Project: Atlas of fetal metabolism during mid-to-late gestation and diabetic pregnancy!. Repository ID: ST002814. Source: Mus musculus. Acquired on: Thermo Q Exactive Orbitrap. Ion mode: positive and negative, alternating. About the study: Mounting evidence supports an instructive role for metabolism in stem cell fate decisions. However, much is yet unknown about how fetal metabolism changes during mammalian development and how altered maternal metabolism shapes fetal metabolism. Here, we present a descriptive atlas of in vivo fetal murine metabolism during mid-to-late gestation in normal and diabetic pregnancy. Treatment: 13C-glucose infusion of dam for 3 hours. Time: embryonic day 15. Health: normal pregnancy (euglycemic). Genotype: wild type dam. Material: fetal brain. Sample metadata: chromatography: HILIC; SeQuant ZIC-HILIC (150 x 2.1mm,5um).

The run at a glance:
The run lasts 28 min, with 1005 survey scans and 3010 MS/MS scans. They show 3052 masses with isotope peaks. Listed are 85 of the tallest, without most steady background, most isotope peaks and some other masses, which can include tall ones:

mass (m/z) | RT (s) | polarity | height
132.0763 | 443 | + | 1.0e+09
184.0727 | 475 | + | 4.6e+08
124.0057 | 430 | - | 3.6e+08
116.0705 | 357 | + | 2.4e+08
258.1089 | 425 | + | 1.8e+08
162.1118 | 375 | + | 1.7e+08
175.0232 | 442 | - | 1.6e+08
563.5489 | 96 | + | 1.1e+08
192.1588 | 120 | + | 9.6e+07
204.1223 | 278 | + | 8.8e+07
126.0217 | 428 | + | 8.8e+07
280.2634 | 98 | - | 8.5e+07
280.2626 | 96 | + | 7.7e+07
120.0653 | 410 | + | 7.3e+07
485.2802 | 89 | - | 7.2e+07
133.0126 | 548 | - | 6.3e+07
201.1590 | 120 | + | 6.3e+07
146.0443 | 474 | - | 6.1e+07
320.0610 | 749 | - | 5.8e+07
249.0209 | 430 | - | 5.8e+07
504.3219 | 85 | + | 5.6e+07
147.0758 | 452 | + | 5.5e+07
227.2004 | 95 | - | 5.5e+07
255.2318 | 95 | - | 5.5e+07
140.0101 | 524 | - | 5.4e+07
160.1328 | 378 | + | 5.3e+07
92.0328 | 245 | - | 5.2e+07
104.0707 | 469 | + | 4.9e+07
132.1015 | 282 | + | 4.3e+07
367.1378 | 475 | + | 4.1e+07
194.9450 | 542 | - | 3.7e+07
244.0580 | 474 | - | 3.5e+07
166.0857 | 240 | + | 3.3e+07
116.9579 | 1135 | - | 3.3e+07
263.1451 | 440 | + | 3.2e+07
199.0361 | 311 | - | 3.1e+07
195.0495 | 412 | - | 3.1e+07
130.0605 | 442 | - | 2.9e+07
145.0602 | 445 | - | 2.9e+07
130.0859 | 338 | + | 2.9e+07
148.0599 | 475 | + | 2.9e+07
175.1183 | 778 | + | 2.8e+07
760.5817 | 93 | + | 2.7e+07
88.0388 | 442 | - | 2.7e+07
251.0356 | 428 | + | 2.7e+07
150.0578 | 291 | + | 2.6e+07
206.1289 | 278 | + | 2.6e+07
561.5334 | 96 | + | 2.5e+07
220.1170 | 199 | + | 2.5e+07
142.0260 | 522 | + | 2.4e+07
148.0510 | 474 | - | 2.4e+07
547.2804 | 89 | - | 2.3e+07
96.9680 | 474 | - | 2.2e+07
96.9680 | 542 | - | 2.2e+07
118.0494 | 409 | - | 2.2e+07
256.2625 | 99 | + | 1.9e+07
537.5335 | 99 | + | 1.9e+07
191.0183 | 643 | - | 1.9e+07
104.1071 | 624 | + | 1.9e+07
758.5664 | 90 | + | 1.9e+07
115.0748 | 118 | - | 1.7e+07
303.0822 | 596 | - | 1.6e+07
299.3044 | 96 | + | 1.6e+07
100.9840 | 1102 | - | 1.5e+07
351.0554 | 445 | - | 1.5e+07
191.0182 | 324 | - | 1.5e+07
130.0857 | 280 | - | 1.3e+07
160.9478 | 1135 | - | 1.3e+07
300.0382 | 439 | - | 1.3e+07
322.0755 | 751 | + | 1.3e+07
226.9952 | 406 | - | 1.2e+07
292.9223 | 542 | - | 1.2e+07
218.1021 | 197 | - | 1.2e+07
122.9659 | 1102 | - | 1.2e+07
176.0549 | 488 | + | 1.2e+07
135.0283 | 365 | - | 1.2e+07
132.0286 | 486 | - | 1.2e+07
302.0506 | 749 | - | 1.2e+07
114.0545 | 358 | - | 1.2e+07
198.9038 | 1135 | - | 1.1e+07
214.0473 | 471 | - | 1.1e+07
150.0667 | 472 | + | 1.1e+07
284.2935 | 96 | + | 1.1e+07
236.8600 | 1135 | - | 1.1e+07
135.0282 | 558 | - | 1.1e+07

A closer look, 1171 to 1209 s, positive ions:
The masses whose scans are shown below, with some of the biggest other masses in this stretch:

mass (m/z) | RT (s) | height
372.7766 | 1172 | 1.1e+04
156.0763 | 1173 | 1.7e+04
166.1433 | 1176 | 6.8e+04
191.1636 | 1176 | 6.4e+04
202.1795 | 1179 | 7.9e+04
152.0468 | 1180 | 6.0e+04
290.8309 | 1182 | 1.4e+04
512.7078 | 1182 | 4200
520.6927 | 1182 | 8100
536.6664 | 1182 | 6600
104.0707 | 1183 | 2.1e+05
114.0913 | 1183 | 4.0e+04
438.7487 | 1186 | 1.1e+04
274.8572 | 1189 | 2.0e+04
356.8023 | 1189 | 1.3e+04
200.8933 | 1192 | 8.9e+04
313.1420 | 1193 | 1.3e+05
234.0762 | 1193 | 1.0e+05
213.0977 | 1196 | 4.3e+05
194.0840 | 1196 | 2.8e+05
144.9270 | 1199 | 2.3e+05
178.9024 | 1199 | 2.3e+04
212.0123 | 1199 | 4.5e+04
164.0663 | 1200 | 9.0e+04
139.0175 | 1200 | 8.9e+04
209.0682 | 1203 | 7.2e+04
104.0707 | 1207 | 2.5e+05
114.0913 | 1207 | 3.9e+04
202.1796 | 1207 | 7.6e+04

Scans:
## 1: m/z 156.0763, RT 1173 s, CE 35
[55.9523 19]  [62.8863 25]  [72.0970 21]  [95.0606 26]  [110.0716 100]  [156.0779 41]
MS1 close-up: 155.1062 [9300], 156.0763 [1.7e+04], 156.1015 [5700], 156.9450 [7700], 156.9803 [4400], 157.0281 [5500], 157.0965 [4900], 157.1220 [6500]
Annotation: C6H10N3O2+; most likely C6H9N3O2 as [M+H]+. No structure assigned.
Ranked candidates for C6H9N3O2 [M+H]+: 38% histidine, NC(Cc1c[nH]cn1)C(=O)O; 5% 3-Imidazolyl-alanine, NC(Cc1ncc[nH]1)C(=O)O; 4% Cc1ncc(N)n1CC(=O)O (in silico); 53% not listed
Peaks: 156.0779 C6H10N3O2+ precursor; 110.0716 C5H8N3+ loss of CH2O2; 95.0606 C5H7N2+ loss of CH3NO2

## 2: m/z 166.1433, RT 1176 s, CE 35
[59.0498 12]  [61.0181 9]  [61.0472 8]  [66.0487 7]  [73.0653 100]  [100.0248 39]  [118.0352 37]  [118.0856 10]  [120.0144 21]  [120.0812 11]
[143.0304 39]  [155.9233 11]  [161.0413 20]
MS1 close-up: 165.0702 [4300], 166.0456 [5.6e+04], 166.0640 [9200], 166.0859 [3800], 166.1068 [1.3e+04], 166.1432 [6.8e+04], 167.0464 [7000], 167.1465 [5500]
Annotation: C7H20NO3+; most likely C7H16O3 as [M+NH4]+. No structure assigned. Some main peaks are unassigned, so the spectrum may be mixed. The spectrum may be mixed.

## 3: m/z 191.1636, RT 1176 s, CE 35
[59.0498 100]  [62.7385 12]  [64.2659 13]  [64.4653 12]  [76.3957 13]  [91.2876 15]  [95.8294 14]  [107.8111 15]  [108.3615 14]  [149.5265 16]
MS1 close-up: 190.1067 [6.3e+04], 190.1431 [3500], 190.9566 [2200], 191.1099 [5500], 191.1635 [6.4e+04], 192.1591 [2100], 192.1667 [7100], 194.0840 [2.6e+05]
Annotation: The ion is C10H23O3+. A better scan would help confirm this. Some main peaks are unassigned, so the spectrum may be mixed.

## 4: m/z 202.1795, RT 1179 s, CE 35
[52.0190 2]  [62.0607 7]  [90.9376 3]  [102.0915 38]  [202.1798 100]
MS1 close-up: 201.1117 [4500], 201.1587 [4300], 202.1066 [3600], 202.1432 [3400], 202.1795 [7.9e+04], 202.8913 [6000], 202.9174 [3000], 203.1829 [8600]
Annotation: Likely 4-Hydroxy-1-(2-hydroxyethyl)-2,2,6,6-tetramethylpiperidine, CC1(C)CC(O)CC(C)(C)N1CCO (C11H23NO2, [M+H]+).
Ranked candidates for C11H23NO2 [M+H]+: 70% 4-Hydroxy-1-(2-hydroxyethyl)-2,2,6,6-tetramethylpiperidine, CC1(C)CC(O)CC(C)(C)N1CCO; 30% not listed
Peaks: 202.1798 C11H24NO2+ precursor; 102.0915 C5H12NO+; 62.0607 C2H8NO+; 52.0190 C3H2N+

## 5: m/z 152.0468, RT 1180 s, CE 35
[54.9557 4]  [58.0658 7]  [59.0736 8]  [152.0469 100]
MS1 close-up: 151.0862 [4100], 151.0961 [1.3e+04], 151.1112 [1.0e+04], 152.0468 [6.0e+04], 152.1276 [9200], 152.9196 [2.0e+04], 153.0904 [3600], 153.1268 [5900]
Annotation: Ion formula probably C6H11KNO+. This ion alone may not settle the call.
Peaks: 152.0469 C6H11KNO+ precursor; 58.0658 C3H8N+ loss of C3H3KO

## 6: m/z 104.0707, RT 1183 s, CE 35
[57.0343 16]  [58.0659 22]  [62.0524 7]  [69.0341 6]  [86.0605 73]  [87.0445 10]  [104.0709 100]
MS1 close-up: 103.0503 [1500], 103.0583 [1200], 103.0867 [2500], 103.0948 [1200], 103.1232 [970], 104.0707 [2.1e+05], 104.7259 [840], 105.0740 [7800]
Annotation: [M+H]+ of C4H9NO2; best candidate, uncertain: 3-aminoisobutanoic acid, CC(CN)C(=O)O.
Ranked candidates for C4H9NO2 [M+H]+: 62% 3-aminoisobutanoic acid, CC(CN)C(=O)O; 38% not listed
Peaks: 104.0709 C4H10NO2+ precursor; 87.0445 C4H7O2+ loss of NH3; 86.0605 C4H8NO+ loss of H2O; 69.0341 C4H5O+ loss of H2O + NH3; 58.0659 C3H8N+ loss of CH2O2; 57.0343 C3H5O+ loss of CH5NO

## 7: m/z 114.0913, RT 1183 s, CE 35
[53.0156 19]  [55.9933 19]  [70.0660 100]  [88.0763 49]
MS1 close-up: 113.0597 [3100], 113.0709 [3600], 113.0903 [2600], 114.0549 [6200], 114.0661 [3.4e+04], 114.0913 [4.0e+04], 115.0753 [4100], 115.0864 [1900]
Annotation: The ion is C6H12NO+. A better scan would help confirm this. The spectrum may be mixed.
Ranked candidates for C6H11NO [M+H]+: 24% 2,4,5-trimethyl-2,5-dihydro-1,3-oxazole, CC1=NC(C)OC1C; 76% not listed
Peaks: 88.0763 C4H10NO+ loss of C2H2; 70.0660 C4H8N+ loss of C2H4O

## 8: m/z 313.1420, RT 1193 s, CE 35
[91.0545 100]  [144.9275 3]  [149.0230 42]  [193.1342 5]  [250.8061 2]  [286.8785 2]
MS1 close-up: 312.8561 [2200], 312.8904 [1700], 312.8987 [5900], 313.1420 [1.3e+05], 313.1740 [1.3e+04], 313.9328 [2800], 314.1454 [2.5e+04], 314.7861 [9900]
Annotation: Likely Benzyl butyl phthalate, CCCCOC(=O)c1ccccc1C(=O)OCc1ccccc1 or a close isomer (C19H20O4, [M+H]+). Likely class: Benzene and substituted derivatives.
Peaks: 149.0230 C8H5O3+; 91.0545 C7H7+

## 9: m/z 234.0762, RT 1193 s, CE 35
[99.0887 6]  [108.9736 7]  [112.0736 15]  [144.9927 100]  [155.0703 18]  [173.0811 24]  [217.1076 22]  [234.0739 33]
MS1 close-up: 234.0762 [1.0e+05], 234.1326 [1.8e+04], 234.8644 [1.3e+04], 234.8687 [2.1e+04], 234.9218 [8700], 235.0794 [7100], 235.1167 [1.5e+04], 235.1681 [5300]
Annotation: [M+Na]+ of C7H17NO4S; best candidate, uncertain: C[N+](C)(CCO)CCCS(=O)(=O)[O-]. Likely class: Organic sulfonic acids and derivatives.
Ranked candidates for C7H17NO4S [M+Na]+: 59% C[N+](C)(CCO)CCCS(=O)(=O)[O-]; 41% not listed
Peaks: 144.9927 C3H6NaO3S+ loss of C4H11NO; 112.0736 C4H11NNaO+

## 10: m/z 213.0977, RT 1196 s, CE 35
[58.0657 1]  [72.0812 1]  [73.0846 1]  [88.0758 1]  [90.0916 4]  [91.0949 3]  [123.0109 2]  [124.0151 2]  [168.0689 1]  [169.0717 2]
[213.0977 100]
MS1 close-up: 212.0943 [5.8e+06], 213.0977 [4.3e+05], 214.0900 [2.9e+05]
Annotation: The ion is C7H18NO4S+. Likely class: Organic sulfonic acids and derivatives. What was isolated is the M+1 isotope of that ion.

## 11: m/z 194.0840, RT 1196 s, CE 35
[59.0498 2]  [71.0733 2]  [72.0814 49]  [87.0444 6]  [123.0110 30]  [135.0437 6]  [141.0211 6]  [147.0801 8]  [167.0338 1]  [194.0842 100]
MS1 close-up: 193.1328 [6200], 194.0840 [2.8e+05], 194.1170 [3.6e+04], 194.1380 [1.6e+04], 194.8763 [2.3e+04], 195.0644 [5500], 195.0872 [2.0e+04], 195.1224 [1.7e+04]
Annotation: Ion formula probably C7H16NO3S+.
Peaks: 194.0842 C7H16NO3S+ precursor; 123.0110 C3H7O3S+ loss of C4H9N; 87.0444 C4H7O2+; 72.0814 C4H10N+

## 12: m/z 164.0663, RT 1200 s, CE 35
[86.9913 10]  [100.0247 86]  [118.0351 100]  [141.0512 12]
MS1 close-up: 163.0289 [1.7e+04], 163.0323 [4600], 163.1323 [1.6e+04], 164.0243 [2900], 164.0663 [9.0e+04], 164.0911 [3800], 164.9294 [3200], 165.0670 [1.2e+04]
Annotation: Reads as magnesium adduct ion (MgC6H10N3O+).

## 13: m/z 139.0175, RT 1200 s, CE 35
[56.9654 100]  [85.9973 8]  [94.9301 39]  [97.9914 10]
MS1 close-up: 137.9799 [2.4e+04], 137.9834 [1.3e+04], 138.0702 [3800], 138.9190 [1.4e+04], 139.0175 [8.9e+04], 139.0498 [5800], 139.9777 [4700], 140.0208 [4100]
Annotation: Reads as inorganic or metal-containing ion.

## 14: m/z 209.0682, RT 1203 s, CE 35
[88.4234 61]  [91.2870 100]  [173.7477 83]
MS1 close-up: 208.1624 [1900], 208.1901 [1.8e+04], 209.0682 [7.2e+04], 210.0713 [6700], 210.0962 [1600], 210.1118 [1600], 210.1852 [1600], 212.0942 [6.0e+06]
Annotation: Ion formula probably C8H14KN2O2+. This ion alone may not settle the call. Some main peaks are unassigned, so the spectrum may be mixed.

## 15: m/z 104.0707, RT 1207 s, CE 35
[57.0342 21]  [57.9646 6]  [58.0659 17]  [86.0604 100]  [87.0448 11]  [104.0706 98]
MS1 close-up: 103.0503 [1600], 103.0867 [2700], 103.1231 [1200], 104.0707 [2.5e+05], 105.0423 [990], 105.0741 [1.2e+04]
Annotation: [M+H]+ of C4H9NO2; best candidate, uncertain: 3-aminoisobutanoic acid, CC(CN)C(=O)O.
Ranked candidates for C4H9NO2 [M+H]+: 62% 3-aminoisobutanoic acid, CC(CN)C(=O)O; 38% not listed
Peaks: 104.0706 C4H10NO2+ precursor; 87.0448 C4H7O2+ loss of NH3; 86.0604 C4H8NO+ loss of H2O; 58.0659 C3H8N+ loss of CH2O2; 57.0342 C3H5O+ loss of CH5NO

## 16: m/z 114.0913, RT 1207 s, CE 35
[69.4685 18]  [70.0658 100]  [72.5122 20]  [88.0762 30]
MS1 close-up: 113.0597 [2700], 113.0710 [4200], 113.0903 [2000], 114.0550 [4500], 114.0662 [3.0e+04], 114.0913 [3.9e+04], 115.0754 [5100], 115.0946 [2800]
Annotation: C6H12NO+; most likely C6H11NO as [M+H]+. No structure assigned.
Ranked candidates for C6H13NO2 [M+H-H2O]+: 16% 4-(2-Hydroxyethyl)morpholine, OCCN1CCOCC1; 84% not listed
Peaks: 88.0762 C4H10NO+ loss of C2H2; 70.0658 C4H8N+ loss of C2H4O

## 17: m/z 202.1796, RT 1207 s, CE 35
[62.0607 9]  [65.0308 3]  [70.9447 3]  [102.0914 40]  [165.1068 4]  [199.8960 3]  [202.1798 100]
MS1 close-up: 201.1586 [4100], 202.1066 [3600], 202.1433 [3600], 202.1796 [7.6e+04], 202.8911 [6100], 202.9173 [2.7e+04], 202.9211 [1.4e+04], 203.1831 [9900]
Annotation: Likely 4-Hydroxy-1-(2-hydroxyethyl)-2,2,6,6-tetramethylpiperidine, CC1(C)CC(O)CC(C)(C)N1CCO (C11H23NO2, [M+H]+).
Ranked candidates for C11H23NO2 [M+H]+: 75% 4-Hydroxy-1-(2-hydroxyethyl)-2,2,6,6-tetramethylpiperidine, CC1(C)CC(O)CC(C)(C)N1CCO; 25% not listed
Peaks: 202.1798 C11H24NO2+ precursor; 102.0914 C5H12NO+; 62.0607 C2H8NO+

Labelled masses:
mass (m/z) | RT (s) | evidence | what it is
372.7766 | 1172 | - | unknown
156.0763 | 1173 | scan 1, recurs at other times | probably C6H9N3O2 [M+H]+ (perhaps background, or a peak's tail)
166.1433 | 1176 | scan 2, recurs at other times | probably C7H16O3 [M+NH4]+ (the spectrum may be mixed) (perhaps background, or a peak's tail)
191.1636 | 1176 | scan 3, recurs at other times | probably C10H23O3+ (the spectrum may be mixed) (perhaps background, or a peak's tail)
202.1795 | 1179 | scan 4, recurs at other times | likely 4-Hydroxy-1-(2-hydroxyethyl)-2,2,6,6-tetramethylpiperidine, C11H23NO2 [M+H]+, usually a lab contaminant (perhaps background, or a peak's tail)
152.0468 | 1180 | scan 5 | tentatively C6H11KNO+
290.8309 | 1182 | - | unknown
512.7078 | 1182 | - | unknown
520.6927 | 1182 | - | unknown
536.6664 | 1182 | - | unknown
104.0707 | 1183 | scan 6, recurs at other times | tentatively 3-aminoisobutanoic acid, C4H9NO2 [M+H]+ (perhaps background, or a peak's tail)
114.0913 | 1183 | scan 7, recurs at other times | probably C6H12NO+ (the spectrum may be mixed) (perhaps background, or a peak's tail)
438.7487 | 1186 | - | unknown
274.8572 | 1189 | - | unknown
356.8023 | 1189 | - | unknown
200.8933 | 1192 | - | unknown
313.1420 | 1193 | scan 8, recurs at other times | likely Benzyl butyl phthalate or an isomer, C19H20O4 [M+H]+, usually a lab contaminant (perhaps background, or a peak's tail)
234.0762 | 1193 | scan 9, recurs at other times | tentatively C[N+](C)(CCO)CCCS(=O)(=O)[O-], C7H17NO4S [M+Na]+, usually a lab contaminant (perhaps background, or a peak's tail)
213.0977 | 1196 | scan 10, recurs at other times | perhaps an isotope peak of C7H18NO4S+ (perhaps background, or a peak's tail)
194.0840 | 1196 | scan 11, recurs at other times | tentatively C7H16NO3S+ (perhaps background, or a peak's tail)
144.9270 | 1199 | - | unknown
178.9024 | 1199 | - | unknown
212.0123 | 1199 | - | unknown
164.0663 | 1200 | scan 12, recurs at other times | probably a magnesium adduct ion (perhaps background, or a peak's tail)
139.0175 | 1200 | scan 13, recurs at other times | probably an inorganic or metal-containing ion (perhaps background, or a peak's tail)
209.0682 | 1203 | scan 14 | tentatively C8H14KN2O2+ (the spectrum may be mixed)
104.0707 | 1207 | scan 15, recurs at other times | tentatively 3-aminoisobutanoic acid, C4H9NO2 [M+H]+ (perhaps background, or a peak's tail)
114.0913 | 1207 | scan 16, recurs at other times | probably C6H11NO [M+H]+ (perhaps background, or a peak's tail)
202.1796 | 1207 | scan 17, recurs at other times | likely 4-Hydroxy-1-(2-hydroxyethyl)-2,2,6,6-tetramethylpiperidine, C11H23NO2 [M+H]+, usually a lab contaminant (perhaps background, or a peak's tail)